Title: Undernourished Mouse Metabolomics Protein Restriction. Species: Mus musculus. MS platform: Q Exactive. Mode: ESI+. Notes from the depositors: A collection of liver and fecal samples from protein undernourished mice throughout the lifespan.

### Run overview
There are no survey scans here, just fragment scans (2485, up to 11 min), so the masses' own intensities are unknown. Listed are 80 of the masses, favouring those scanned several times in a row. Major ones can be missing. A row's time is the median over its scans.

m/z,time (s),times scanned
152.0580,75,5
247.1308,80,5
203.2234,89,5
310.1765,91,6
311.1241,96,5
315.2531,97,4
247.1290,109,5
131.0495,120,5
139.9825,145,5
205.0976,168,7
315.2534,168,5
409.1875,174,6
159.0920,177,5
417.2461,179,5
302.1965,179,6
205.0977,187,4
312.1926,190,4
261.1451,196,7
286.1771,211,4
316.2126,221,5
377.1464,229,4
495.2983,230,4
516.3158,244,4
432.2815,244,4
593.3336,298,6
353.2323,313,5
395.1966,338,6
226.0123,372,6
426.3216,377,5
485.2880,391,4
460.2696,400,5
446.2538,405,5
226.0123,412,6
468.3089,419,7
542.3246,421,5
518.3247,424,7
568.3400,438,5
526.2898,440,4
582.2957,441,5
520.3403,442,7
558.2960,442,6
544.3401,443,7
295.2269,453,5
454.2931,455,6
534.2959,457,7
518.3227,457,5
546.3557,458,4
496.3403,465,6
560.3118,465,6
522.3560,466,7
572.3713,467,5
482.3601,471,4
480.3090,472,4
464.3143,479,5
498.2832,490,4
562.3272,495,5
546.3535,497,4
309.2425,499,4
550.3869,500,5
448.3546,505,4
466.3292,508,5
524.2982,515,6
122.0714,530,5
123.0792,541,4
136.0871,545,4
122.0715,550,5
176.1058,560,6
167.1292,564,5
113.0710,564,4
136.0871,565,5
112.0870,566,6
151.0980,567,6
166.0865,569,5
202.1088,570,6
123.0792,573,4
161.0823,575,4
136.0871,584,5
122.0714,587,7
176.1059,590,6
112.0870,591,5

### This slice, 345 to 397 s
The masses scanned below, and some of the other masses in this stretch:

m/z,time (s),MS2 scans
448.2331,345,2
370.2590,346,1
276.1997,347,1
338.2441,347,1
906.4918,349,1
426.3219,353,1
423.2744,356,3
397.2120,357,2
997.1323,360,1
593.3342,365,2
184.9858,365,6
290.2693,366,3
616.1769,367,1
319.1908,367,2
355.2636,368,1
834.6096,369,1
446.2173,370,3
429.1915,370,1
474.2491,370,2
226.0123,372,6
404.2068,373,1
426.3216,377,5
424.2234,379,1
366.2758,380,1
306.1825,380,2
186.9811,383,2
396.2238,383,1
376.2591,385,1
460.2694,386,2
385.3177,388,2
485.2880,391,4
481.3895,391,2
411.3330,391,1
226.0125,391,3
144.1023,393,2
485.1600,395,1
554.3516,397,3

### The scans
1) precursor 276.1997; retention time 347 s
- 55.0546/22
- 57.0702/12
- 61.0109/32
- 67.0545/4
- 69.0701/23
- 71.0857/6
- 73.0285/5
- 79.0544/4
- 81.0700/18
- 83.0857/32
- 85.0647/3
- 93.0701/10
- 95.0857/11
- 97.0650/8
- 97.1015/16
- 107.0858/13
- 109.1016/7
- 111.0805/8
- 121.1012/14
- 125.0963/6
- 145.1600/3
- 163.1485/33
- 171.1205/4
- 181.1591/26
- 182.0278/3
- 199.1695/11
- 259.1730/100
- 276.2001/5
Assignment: Ion formula probably C14H30NO2S+. A better scan would help confirm this.
Fragment ions:
276.2001 C14H30NO2S+ precursor
259.1730 C14H27O2S+ (loss of NH3)
199.1695 C12H23O2+ (loss of C2H7NS)
181.1591 C12H21O+
171.1205 C10H19S+
163.1485 C12H19+
125.0963 C8H13O+
121.1012 C9H13+
111.0805 C7H11O+
109.1016 C8H13+
107.0858 C8H11+
97.1015 C7H13+
97.0650 C6H9O+
95.0857 C7H11+
93.0701 C7H9+
83.0857 C6H11+
81.0700 C6H9+
79.0544 C6H7+
73.0285 C3H5O2+
71.0857 C5H11+
69.0701 C5H9+
61.0109 C2H5S+
57.0702 C4H9+
55.0546 C4H7+
Possible structures for C14H26O2S [M+NH4]+ (probability):
CCCCCCCCCC1CC(=O)OCCS1 (in silico) 0.10
other 0.90

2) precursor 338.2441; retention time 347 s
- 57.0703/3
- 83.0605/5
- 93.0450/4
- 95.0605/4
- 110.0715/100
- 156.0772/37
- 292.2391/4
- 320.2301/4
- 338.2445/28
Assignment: Tentatively 2-(dodecanoylamino)-3-(1H-imidazol-5-yl)propanoic acid, CCCCCCCCCCCC(=O)NC(Cc1cnc[nH]1)C(=O)O or a related isomer (C18H31N3O3, [M+H]+). Likely class: Carboxylic acids and derivatives.
Fragment ions:
338.2445 C18H32N3O3+ precursor
292.2391 C17H30N3O+ (loss of CH2O2)
156.0772 C6H10N3O2+
110.0715 C5H8N3+
95.0605 C5H7N2+
83.0605 C4H7N2+

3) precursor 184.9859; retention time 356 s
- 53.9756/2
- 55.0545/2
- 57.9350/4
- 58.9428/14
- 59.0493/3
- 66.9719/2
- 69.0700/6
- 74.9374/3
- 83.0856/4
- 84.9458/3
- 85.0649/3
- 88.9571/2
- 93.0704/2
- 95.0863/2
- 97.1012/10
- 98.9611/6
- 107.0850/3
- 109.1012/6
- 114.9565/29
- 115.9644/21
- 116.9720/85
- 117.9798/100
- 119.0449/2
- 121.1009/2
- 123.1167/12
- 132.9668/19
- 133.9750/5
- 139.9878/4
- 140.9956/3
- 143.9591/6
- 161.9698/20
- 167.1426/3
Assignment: Reads as inorganic or metal-containing ion.

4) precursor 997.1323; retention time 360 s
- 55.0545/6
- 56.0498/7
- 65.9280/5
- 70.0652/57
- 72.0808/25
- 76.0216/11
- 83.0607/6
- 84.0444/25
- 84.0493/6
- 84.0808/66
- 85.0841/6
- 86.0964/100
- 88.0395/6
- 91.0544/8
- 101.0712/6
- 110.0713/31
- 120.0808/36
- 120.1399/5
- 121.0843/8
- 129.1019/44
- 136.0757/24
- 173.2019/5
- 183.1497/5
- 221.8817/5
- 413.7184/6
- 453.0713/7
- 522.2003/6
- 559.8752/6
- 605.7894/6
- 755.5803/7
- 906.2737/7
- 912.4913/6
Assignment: Small ions: 173.2019 C10H25N2+, 136.0757 C8H10NO+, 120.0808 C8H10N+, 110.0713 C5H8N3+, 101.0712 C4H9N2O+, 91.0544 C7H7+, 88.0395 C3H6NO2+, 86.0964 C5H12N+, 84.0808 C5H10N+, 84.0444 C4H6NO+, 83.0607 C4H7N2+, 72.0808 C4H10N+, 70.0652 C4H8N+, 56.0498 C3H6N+, 55.0545 C4H7+.

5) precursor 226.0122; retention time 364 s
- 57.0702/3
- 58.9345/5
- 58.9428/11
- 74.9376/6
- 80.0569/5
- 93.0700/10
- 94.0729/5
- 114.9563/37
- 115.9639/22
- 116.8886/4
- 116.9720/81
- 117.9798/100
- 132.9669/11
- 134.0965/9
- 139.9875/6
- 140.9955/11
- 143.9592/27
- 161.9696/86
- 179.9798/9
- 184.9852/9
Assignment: Reads as inorganic or metal-containing ion.

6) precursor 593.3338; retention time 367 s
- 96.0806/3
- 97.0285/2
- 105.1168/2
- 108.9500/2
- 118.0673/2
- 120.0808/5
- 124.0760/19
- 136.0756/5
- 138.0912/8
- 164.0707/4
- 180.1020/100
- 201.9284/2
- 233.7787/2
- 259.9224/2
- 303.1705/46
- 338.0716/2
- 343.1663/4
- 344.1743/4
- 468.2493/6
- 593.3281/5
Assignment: [M+H]+ of C33H44N4O6, probably Urobilinogen, CCC1=C(C)C(Cc2[nH]c(Cc3[nH]c(CC4NC(=O)C(C)=C4CC)c(C)c3CCC(=O)O)c(CCC(=O)O)c2C)NC1=O. Likely class: Tetrapyrroles and derivatives.
Fragment ions:
593.3281 C33H45N4O6+ precursor
468.2493 C26H34N3O5+
344.1743 C22H22N3O+
343.1663 C19H23N2O4+
303.1705 C17H23N2O3+
180.1020 C10H14NO2+
138.0912 C8H12NO+
136.0756 C8H10NO+
124.0760 C7H10NO+
120.0808 C8H10N+
Possible structures for C33H44N4O6 [M+H]+ (probability):
Urobilinogen, CCC1=C(C)C(Cc2[nH]c(Cc3[nH]c(CC4NC(=O)C(C)=C4CC)c(C)c3CCC(=O)O)c(CCC(=O)O)c2C)NC1=O 0.71
CCC1=C(C)C(Cc2[nH]c(Cc3[nH]c(CC4NC(=O)C(CC)=C4C)c(C)c3CCC(=O)O)c(CCC(=O)O)c2C)NC1=O 0.06
other 0.23

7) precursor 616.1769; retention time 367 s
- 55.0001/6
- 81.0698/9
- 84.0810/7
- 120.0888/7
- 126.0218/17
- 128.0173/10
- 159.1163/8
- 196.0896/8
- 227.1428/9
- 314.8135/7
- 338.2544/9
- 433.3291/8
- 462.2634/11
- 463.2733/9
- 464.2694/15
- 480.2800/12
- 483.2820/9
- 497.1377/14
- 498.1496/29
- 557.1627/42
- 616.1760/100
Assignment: Small ions: 159.1163 C12H15+, 84.0810 C5H10N+, 81.0698 C6H9+.

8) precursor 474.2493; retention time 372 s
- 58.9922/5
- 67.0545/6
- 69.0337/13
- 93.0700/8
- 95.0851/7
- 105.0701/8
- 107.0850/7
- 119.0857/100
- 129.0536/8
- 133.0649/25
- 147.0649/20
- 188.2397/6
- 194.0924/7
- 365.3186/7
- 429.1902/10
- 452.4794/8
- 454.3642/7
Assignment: Ion formula probably C26H36NO7+. A better scan would help confirm this.
Fragment ions:
429.1902 C24H29O7+ (loss of C2H7N)
147.0649 C6H11O4+
133.0649 C9H9O+
119.0857 C9H11+
107.0850 C8H11+
105.0701 C8H9+
95.0851 C7H11+
93.0700 C7H9+
69.0337 C4H5O+
67.0545 C5H7+

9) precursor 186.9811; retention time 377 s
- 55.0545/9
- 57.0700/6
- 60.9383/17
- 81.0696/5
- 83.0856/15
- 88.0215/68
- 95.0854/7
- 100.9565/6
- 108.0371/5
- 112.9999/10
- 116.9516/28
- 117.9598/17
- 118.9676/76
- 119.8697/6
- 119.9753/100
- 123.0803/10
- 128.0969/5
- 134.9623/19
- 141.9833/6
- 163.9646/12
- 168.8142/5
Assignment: Reads as inorganic or metal-containing ion.

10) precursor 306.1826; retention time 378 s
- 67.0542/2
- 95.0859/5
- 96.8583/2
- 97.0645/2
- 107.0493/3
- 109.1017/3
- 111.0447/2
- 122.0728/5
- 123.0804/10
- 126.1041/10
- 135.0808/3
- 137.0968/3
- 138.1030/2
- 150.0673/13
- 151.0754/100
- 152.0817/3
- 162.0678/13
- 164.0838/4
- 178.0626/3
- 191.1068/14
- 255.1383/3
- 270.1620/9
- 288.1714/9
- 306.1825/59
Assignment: Tentative formulas, best first: C16H24N3O3+ 0.16; C14H29NO4P+ 0.11.

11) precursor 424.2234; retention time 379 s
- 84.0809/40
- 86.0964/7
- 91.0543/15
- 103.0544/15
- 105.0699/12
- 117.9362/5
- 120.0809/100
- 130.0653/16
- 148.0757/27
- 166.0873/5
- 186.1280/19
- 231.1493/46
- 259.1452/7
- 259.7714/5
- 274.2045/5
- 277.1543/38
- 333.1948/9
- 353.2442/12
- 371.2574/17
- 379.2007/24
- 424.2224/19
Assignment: Ion C24H30N3O4+, likely [M+H]+ of C24H29N3O4; structure open. Likely class: Carboxylic acids and derivatives.
Fragment ions:
424.2224 C24H30N3O4+ precursor
379.2007 C23H27N2O3+ (loss of CH3NO)
333.1948 C22H25N2O+ (loss of C2H5NO3)
277.1543 C15H21N2O3+
259.1452 C15H19N2O2+
231.1493 C14H19N2O+
186.1280 C13H16N+
166.0873 C9H12NO2+
148.0757 C9H10NO+
130.0653 C9H8N+
120.0809 C8H10N+
105.0699 C8H9+
103.0544 C8H7+
91.0543 C7H7+
86.0964 C5H12N+
84.0809 C5H10N+

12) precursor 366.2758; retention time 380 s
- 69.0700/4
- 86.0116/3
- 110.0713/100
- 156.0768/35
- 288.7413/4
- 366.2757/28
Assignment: Tentatively C14:0 N-Acyl Histidine, CCCCCCCCCCCCCC(=O)NC(Cc1cnc[nH]1)C(=O)O or a related isomer (C20H35N3O3, [M+H]+).
Fragment ions:
366.2757 C20H36N3O3+ precursor
156.0768 C6H10N3O2+
110.0713 C5H8N3+

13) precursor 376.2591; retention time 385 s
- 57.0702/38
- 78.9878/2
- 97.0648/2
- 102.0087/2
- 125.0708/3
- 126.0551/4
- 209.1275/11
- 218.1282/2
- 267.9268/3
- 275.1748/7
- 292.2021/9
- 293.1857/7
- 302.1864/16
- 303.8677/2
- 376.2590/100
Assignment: [M+H]+ of C21H33N3O3, probably CC(C)(C)C(=O)Nc1cc(NC(=O)C(C)(C)C)cc(NC(=O)C(C)(C)C)c1. Likely class: Benzene and substituted derivatives.
Fragment ions:
376.2590 C21H34N3O3+ precursor
302.1864 C17H24N3O2+ (loss of C4H10O)
293.1857 C16H25N2O3+ (loss of C5H9N)
292.2021 C16H26N3O2+ (*Nc1cc(NC(=O)C(C)(C)C)cc(NC(=O)C(C)(C)C)c1)
275.1748 C16H23N2O2+ (*c1cc(NC(=O)C(C)(C)C)cc(NC(=O)C(C)(C)C)c1)
218.1282 C12H16N3O+
209.1275 C11H17N2O2+
126.0551 C6H8NO2+
125.0708 C6H9N2O+
97.0648 C6H9O+
57.0702 C4H9+ (*C(C)(C)C)
Possible structures for C21H33N3O3 [M+H]+ (probability):
CC(C)(C)C(=O)Nc1cc(NC(=O)C(C)(C)C)cc(NC(=O)C(C)(C)C)c1 0.74
other 0.26

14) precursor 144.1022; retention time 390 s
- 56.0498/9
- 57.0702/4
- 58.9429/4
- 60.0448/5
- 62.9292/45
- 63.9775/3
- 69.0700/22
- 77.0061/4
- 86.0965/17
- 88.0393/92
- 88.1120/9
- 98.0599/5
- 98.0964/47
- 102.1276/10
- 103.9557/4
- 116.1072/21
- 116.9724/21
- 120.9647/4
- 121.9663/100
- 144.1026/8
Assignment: Ion formula probably C7H14NO2+.
Fragment ions:
144.1026 C7H14NO2+ precursor
116.1072 C6H14NO+ (loss of CO)
98.0964 C6H12N+ (loss of CH2O2)
98.0599 C5H8NO+ (loss of C2H6O)
88.1120 C5H14N+ (loss of C2O2)
88.0393 C3H6NO2+ (loss of C4H8)
86.0965 C5H12N+ (loss of C2H2O2)
69.0700 C5H9+ (loss of C2H5NO2)
60.0448 C2H6NO+ (loss of C5H8O)
56.0498 C3H6N+ (loss of C4H8O2)

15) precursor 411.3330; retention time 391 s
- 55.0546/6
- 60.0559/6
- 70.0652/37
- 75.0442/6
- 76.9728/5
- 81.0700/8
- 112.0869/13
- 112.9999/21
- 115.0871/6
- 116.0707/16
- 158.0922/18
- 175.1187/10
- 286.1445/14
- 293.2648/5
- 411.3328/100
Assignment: Tentatively the lipid FA 16:1 amide of arginine (C22H42N4O3, [M+H]+).
Fragment ions:
411.3328 C22H43N4O3+ precursor
175.1187 C6H15N4O2+
158.0922 C6H12N3O2+
116.0707 C5H10NO2+
115.0871 C5H11N2O+
112.0869 C5H10N3+
81.0700 C6H9+
75.0442 C3H7O2+
70.0652 C4H8N+
55.0546 C4H7+

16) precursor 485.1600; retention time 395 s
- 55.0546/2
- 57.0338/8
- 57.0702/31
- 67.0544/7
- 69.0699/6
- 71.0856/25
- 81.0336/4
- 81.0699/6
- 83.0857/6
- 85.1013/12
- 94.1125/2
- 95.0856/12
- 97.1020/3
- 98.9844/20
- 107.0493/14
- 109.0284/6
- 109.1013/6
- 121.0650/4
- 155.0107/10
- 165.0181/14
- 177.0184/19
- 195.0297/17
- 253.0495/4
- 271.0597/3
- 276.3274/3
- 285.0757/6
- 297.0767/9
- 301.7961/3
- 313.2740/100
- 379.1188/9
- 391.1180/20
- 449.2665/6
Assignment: Ion C29H25O7+, likely [M+H]+ of C29H24O7; structure open. Likely class: Diarylheptanoids. A better scan would help confirm this.
Fragment ions:
391.1180 C23H19O6+ (loss of C6H6O)
379.1188 C22H19O6+
297.0767 C17H13O5+
285.0757 C16H13O5+
195.0297 C9H7O5+
177.0184 C9H5O4+
165.0181 C8H5O4+
121.0650 C8H9O+
109.1013 C8H13+
109.0284 C6H5O2+
107.0493 C7H7O+
95.0856 C7H11+
85.1013 C6H13+
83.0857 C6H11+
81.0699 C6H9+
71.0856 C5H11+
69.0699 C5H9+
67.0544 C5H7+
57.0702 C4H9+
57.0338 C3H5O+

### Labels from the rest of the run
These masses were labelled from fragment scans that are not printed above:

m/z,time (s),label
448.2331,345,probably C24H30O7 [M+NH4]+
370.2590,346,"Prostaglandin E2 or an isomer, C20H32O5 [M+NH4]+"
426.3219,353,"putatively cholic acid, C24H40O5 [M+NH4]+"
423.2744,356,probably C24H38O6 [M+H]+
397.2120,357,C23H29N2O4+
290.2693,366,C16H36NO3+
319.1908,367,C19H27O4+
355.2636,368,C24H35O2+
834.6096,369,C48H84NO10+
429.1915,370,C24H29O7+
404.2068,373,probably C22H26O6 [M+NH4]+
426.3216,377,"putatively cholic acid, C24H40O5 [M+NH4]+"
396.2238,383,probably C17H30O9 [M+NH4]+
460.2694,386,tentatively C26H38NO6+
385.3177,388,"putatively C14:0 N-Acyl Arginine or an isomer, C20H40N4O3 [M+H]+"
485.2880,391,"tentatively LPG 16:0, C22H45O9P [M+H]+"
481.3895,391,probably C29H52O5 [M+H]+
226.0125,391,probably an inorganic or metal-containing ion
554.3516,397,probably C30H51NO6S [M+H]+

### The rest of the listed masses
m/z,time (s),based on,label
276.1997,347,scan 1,tentatively C14H30NO2S+
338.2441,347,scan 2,"tentatively 2-(dodecanoylamino)-3-(1H-imidazol-5-yl)propanoic acid or an isomer, C18H31N3O3 [M+H]+"
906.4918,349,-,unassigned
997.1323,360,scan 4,unassigned
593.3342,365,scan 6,"likely Urobilinogen, C33H44N4O6 [M+H]+"
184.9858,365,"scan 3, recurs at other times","probably an inorganic or metal-containing ion (perhaps background, or a peak's tail)"
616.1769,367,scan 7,unassigned
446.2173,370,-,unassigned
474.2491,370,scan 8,tentatively C26H36NO7+
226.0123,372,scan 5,probably an inorganic or metal-containing ion
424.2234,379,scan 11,probably C24H29N3O4 [M+H]+
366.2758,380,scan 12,"tentatively C14:0 N-Acyl Histidine or an isomer, C20H35N3O3 [M+H]+"
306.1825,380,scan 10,unassigned
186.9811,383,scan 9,probably an inorganic or metal-containing ion
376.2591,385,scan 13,"likely CC(C)(C)C(=O)Nc1cc(NC(=O)C(C)(C)C)cc(NC(=O)C(C)(C)C)c1, C21H33N3O3 [M+H]+, usually a lab contaminant"
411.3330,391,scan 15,"tentatively FA 16:1 amide of arginine, C22H42N4O3 [M+H]+"
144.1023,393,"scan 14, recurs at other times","tentatively C7H14NO2+ (perhaps background, or a peak's tail)"
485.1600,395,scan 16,probably C29H24O7 [M+H]+